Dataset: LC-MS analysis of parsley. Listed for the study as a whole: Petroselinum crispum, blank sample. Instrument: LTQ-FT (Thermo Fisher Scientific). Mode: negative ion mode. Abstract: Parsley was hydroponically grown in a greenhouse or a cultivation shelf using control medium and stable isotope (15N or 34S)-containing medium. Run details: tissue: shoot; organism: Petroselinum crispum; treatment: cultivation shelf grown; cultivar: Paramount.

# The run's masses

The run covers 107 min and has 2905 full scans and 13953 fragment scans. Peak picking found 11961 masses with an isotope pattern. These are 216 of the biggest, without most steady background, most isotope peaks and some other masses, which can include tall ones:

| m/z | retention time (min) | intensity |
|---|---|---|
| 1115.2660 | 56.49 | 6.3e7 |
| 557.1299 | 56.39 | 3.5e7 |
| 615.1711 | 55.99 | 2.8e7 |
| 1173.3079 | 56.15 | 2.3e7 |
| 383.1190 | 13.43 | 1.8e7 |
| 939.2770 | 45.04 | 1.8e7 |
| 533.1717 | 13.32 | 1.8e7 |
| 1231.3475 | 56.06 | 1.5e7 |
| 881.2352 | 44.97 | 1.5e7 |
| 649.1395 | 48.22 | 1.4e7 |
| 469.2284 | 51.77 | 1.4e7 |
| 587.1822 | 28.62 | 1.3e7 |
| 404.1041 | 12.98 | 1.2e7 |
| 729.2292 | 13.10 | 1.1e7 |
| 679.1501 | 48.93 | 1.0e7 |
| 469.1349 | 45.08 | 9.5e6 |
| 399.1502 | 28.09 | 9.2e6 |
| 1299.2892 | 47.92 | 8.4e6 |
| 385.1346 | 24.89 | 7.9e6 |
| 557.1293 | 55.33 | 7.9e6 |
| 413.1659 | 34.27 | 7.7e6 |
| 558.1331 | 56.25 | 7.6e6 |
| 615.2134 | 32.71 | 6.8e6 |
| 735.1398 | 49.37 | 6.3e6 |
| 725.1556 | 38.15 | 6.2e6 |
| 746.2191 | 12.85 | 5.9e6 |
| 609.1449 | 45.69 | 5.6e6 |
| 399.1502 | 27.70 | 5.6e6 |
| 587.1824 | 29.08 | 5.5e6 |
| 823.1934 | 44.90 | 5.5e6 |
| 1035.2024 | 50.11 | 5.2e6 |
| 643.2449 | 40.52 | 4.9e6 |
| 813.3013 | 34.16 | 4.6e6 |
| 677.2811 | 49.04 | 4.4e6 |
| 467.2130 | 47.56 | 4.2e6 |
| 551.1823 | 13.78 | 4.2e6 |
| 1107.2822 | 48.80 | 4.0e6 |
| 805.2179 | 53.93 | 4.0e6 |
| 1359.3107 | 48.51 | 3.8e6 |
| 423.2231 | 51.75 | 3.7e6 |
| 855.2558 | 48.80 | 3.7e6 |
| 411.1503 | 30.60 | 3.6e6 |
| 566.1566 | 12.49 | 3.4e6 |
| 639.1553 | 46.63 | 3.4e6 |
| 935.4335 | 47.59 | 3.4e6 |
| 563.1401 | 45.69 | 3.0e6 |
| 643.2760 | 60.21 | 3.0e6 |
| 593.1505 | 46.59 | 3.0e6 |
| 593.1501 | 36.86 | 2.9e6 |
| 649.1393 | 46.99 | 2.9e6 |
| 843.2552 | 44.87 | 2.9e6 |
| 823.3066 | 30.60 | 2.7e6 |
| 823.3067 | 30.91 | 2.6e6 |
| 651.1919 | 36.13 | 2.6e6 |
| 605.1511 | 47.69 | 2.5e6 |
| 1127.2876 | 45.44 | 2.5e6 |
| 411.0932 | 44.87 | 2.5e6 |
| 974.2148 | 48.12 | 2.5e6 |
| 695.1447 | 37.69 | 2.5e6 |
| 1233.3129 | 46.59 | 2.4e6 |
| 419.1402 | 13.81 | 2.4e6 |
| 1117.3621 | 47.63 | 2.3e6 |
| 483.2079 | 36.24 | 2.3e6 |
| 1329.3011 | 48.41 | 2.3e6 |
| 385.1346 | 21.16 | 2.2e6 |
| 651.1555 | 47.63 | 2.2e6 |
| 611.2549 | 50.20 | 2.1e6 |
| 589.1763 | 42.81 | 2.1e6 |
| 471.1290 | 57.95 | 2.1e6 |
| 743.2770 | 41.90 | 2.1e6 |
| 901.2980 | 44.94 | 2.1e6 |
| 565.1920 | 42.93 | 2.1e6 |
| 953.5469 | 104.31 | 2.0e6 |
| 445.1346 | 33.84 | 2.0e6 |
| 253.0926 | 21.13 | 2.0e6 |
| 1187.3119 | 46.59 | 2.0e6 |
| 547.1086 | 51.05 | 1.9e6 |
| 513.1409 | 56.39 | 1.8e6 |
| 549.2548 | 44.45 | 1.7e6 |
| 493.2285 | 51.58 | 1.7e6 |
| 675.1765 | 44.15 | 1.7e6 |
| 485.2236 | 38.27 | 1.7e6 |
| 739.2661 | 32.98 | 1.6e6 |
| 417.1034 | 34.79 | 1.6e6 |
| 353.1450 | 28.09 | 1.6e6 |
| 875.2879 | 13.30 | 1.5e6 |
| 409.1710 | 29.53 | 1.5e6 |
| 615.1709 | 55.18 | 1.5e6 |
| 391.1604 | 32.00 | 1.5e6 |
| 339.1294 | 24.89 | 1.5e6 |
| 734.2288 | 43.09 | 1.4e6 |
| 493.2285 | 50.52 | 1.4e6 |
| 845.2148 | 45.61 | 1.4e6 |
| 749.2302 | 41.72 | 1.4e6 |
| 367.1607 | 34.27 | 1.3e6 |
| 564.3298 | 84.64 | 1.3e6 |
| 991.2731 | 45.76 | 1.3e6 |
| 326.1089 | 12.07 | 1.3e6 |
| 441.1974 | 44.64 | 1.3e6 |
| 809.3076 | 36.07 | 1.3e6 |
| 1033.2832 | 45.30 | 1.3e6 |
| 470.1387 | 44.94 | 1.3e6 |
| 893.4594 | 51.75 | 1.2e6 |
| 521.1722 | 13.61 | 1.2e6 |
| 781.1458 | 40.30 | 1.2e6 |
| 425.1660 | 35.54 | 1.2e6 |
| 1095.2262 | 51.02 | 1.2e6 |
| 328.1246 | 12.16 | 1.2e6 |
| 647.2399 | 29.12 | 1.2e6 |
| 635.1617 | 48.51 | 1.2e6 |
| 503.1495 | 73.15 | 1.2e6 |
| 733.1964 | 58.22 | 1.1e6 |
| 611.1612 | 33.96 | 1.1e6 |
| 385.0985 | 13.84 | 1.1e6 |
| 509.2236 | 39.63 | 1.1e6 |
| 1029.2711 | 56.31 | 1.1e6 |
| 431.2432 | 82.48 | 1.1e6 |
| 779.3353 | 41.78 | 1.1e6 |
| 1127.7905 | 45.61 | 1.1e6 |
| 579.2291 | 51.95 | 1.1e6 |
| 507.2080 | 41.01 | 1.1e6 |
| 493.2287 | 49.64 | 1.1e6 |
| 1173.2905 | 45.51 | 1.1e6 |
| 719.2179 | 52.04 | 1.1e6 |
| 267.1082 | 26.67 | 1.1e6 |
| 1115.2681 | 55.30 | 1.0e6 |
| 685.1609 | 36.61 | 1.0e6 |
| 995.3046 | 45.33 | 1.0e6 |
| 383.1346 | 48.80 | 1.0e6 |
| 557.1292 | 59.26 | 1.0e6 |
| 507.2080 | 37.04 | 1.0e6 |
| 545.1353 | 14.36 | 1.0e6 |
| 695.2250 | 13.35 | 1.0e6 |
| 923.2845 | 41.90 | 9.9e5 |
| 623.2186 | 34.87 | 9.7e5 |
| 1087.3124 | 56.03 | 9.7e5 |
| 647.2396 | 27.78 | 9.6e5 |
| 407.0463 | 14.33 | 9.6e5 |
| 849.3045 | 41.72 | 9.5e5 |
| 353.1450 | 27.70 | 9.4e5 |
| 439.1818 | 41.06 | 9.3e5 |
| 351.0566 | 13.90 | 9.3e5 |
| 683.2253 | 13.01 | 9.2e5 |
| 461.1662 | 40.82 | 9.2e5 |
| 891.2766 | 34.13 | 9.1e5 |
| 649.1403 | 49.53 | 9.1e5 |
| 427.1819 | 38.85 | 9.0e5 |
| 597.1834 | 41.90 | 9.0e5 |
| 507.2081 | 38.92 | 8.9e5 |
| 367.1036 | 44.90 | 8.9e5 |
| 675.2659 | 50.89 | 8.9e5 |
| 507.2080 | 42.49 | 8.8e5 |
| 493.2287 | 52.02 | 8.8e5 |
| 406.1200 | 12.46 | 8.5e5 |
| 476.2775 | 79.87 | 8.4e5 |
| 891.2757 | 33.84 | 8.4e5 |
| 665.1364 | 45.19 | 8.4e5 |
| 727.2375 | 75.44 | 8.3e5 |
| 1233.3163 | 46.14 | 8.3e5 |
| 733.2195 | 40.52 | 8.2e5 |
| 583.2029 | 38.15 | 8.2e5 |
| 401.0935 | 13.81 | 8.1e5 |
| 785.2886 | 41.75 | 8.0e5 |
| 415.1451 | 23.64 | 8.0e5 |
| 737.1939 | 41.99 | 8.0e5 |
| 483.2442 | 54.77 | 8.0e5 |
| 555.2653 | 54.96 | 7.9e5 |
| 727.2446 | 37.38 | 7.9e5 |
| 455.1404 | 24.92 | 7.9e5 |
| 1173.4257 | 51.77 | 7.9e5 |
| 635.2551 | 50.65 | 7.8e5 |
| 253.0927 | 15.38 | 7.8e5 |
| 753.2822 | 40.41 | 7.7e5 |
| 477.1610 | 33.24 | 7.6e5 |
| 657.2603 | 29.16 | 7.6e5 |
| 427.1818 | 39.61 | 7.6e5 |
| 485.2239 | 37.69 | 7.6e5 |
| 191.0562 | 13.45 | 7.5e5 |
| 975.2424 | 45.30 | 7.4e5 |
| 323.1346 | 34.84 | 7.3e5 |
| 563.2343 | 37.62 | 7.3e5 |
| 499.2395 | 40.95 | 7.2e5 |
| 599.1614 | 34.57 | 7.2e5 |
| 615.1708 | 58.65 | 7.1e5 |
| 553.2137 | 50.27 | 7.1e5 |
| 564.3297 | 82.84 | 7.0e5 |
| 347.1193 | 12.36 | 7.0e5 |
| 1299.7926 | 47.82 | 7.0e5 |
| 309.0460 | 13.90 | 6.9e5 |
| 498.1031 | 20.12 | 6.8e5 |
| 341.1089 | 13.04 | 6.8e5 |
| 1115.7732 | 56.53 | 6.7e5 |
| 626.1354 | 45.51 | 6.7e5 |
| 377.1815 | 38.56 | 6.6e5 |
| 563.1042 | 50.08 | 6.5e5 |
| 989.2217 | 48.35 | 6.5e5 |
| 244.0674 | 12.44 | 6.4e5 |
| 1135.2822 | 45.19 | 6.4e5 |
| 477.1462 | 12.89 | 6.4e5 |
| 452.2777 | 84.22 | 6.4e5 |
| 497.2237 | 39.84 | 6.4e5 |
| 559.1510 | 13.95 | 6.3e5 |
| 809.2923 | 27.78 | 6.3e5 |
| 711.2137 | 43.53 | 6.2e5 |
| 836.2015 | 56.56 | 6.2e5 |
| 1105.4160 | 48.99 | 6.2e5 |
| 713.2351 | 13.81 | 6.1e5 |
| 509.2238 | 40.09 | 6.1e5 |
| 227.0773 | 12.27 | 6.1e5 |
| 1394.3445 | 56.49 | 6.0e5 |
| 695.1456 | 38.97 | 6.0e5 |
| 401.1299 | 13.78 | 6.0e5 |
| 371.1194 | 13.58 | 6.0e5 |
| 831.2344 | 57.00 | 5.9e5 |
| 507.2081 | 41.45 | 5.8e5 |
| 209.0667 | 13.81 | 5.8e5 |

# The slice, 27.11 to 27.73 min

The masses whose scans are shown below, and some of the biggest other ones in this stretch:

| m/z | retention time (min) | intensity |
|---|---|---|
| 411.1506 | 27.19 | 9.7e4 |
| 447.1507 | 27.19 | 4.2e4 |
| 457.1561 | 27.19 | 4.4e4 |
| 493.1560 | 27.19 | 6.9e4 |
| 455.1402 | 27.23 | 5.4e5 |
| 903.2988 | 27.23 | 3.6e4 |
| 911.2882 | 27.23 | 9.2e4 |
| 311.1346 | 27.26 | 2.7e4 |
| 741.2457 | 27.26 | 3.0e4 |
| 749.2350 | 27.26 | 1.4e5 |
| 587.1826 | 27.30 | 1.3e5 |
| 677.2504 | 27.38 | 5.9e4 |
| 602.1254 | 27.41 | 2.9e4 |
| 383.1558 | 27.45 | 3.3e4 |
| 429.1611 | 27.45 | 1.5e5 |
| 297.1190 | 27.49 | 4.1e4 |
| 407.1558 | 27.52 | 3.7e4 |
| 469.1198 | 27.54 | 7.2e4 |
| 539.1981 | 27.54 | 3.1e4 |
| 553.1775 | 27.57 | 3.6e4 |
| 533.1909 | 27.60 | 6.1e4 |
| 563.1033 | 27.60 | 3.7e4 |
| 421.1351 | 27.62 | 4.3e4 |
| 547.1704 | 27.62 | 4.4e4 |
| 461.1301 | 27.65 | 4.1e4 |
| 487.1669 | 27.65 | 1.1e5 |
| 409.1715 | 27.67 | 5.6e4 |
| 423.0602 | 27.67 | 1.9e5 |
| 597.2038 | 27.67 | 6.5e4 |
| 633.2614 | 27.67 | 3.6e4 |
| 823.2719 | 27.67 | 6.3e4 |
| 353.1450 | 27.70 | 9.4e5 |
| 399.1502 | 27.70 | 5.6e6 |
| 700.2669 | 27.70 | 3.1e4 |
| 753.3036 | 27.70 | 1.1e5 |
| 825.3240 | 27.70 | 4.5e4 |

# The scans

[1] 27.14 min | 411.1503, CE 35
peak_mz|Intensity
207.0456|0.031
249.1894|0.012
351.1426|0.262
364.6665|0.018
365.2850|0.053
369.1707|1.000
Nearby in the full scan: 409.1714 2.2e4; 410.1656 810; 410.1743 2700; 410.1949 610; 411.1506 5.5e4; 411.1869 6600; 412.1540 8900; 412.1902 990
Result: Best ion formula, uncertain: C16H27O12-. A better scan would help confirm this. Some main peaks are unassigned, so the spectrum may be mixed.

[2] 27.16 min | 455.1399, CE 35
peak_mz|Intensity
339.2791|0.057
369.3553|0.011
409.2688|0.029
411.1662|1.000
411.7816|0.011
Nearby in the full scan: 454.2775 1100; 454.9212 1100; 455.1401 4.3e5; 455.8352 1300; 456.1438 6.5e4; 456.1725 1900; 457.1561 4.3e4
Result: Formula candidates: C28H21F2N2S-, score 0.44.

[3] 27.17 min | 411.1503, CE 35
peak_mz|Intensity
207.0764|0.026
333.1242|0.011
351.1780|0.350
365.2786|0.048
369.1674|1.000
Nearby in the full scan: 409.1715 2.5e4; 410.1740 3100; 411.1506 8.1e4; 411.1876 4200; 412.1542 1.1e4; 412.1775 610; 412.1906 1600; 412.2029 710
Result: Best ion formula, uncertain: C16H27O12-. A better scan would help confirm this. Some main peaks are unassigned, so the spectrum may be mixed.

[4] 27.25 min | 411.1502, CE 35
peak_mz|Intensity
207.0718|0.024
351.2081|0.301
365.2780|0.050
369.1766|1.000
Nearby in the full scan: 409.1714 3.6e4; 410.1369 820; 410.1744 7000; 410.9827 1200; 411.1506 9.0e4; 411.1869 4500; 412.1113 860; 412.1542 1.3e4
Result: Best ion formula, uncertain: C16H27O12-. A better scan would help confirm this. Some main peaks are unassigned, so the spectrum may be mixed.

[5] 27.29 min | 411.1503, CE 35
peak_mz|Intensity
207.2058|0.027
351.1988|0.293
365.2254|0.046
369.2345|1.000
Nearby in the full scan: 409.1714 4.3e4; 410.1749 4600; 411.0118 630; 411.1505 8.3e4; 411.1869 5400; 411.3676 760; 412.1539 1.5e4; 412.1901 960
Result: Best ion formula, uncertain: C16H27O12-. A better scan would help confirm this. Some main peaks are unassigned, so the spectrum may be mixed.

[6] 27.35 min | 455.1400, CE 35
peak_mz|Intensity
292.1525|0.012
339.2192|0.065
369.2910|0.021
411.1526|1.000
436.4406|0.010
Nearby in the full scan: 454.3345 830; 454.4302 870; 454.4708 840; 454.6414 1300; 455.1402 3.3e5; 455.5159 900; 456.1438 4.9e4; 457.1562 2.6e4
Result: Formula candidates: C17H27O14-, score 0.82.

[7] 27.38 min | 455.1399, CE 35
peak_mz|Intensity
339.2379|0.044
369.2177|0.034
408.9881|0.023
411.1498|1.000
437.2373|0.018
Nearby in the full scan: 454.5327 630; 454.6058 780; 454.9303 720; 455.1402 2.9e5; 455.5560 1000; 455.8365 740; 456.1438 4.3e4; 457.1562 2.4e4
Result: Neutral losses: CO2 to 411.1498. Formula candidates: C17H27O14-, score 0.80.

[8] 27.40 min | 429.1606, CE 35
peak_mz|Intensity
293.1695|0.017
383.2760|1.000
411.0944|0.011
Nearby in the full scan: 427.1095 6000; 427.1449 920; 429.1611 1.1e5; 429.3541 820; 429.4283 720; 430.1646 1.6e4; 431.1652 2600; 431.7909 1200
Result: Best ion formula, uncertain: C16H29O13-. This ion alone may not settle the call. Some main peaks are unassigned, so the spectrum may be mixed.

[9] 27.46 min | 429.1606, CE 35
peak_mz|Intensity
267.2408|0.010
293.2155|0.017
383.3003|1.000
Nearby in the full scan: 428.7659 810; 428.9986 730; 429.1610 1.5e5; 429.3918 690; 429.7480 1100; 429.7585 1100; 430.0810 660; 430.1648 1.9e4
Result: Best ion formula, uncertain: C16H29O13-. This ion alone may not settle the call. Some main peaks are unassigned, so the spectrum may be mixed.

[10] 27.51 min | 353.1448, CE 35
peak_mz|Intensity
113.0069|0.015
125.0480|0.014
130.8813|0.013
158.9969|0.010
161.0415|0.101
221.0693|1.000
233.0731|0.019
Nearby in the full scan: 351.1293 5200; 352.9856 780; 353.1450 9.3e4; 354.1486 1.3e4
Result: Composition C14H25O10-; not identified further. A better scan would help confirm this. Some main peaks are unassigned, so the spectrum may be mixed.

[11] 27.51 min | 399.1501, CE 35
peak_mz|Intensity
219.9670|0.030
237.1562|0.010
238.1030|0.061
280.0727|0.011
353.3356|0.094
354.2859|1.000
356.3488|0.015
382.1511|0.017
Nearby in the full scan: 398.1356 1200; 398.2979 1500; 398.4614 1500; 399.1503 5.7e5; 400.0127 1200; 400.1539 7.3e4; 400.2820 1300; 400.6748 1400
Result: Best ion formula, uncertain: C15H27O12-. A better scan would help confirm this. Some main peaks are unassigned, so the spectrum may be mixed.

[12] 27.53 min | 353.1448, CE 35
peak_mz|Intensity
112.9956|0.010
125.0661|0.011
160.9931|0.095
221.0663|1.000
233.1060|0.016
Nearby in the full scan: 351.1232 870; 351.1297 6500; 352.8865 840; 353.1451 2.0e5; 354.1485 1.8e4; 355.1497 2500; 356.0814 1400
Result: [M-H]- of C14H26O10; a weak lead is CCCOC1OC(CO)C(O)C(O)C1OC1OCC(O)C(O)C1O or something close to it. A better scan would help confirm this. Estimated probability 0.57.
Annotated peaks:
- 221.0663 C8H13O7-

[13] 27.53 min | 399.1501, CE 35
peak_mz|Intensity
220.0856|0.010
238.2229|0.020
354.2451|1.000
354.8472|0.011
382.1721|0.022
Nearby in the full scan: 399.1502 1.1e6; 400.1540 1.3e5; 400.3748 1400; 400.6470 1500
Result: Elutes with scan 12, and together they fit one molecule, C14H26O10, as [M-H]- there and [M+HCOO]- here. So this ion is probably C15H27O12-.

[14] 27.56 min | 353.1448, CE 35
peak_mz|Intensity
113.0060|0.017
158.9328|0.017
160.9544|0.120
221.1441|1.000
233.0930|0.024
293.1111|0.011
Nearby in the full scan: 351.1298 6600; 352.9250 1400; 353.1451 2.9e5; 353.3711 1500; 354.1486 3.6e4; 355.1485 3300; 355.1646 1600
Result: Best ion formula, uncertain: C14H25O10-. Some main peaks are unassigned, so the spectrum may be mixed.

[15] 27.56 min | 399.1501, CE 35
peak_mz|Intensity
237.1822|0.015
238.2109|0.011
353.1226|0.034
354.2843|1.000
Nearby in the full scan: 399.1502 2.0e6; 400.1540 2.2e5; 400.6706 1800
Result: Appears at about the same time as scan 12, and together they fit one molecule, C14H26O10, as [M-H]- there and [M+HCOO]- here. That would make the ion C15H27O12-.

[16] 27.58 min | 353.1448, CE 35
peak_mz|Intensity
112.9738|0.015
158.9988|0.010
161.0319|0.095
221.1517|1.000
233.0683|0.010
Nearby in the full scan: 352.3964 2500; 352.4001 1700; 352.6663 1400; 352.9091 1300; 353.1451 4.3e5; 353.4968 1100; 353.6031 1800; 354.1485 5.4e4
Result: Best ion formula, uncertain: C14H25O10-. A better scan would help confirm this. Some main peaks are unassigned, so the spectrum may be mixed.

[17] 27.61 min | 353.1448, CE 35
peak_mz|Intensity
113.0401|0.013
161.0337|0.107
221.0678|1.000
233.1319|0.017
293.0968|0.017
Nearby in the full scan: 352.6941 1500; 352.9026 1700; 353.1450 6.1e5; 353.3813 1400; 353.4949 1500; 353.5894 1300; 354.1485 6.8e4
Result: Composition C14H25O10-; not identified further.

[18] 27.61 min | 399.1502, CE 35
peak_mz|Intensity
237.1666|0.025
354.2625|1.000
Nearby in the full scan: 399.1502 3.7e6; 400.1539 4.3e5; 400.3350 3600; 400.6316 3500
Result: Comes out with scan 12, and together they fit one molecule, C14H26O10, as [M-H]- there and [M+HCOO]- here. So this ion is probably C15H27O12-.

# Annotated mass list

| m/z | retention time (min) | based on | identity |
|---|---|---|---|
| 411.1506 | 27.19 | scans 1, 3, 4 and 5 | tentatively C16H27O12- (the spectrum may be mixed) |
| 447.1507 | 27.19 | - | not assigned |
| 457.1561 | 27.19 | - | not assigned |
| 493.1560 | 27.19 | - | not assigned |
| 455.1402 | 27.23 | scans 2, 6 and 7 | not assigned |
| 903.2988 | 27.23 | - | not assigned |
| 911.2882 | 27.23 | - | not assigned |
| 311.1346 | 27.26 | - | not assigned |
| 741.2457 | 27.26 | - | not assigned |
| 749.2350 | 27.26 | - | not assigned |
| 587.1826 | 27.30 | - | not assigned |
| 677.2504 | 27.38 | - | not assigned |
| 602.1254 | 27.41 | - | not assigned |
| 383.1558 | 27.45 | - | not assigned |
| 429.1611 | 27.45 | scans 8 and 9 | tentatively C16H29O13- (the spectrum may be mixed) |
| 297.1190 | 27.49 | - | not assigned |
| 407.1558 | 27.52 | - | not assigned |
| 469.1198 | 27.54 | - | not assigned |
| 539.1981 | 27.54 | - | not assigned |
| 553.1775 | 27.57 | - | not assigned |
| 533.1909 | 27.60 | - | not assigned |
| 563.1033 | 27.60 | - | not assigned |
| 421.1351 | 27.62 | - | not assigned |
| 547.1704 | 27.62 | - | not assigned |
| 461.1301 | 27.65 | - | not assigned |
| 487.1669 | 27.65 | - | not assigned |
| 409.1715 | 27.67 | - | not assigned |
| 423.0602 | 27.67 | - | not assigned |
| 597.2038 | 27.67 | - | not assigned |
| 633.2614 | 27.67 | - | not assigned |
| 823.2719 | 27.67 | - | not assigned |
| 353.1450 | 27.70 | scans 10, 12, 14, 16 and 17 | tentatively CCCOC1OC(CO)C(O)C(O)C1OC1OCC(O)C(O)C1O or an isomer, C14H26O10 [M-H]- |
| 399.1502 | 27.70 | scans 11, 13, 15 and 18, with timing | probably [M+HCOO]- of the molecule that gives 353.1450 (tentatively CCCOC1OC(CO)C(O)C(O)C1OC1OCC(O)C(O)C1O or an isomer) |
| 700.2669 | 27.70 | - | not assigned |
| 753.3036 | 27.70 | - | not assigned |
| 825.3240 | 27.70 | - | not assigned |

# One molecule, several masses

- At 27.70 min, 2 masses probably come from one molecule, tentatively CCCOC1OC(CO)C(O)C(O)C1OC1OCC(O)C(O)C1O or an isomer (C14H26O10): 353.1450 [M-H]- and 399.1502 [M+HCOO]-.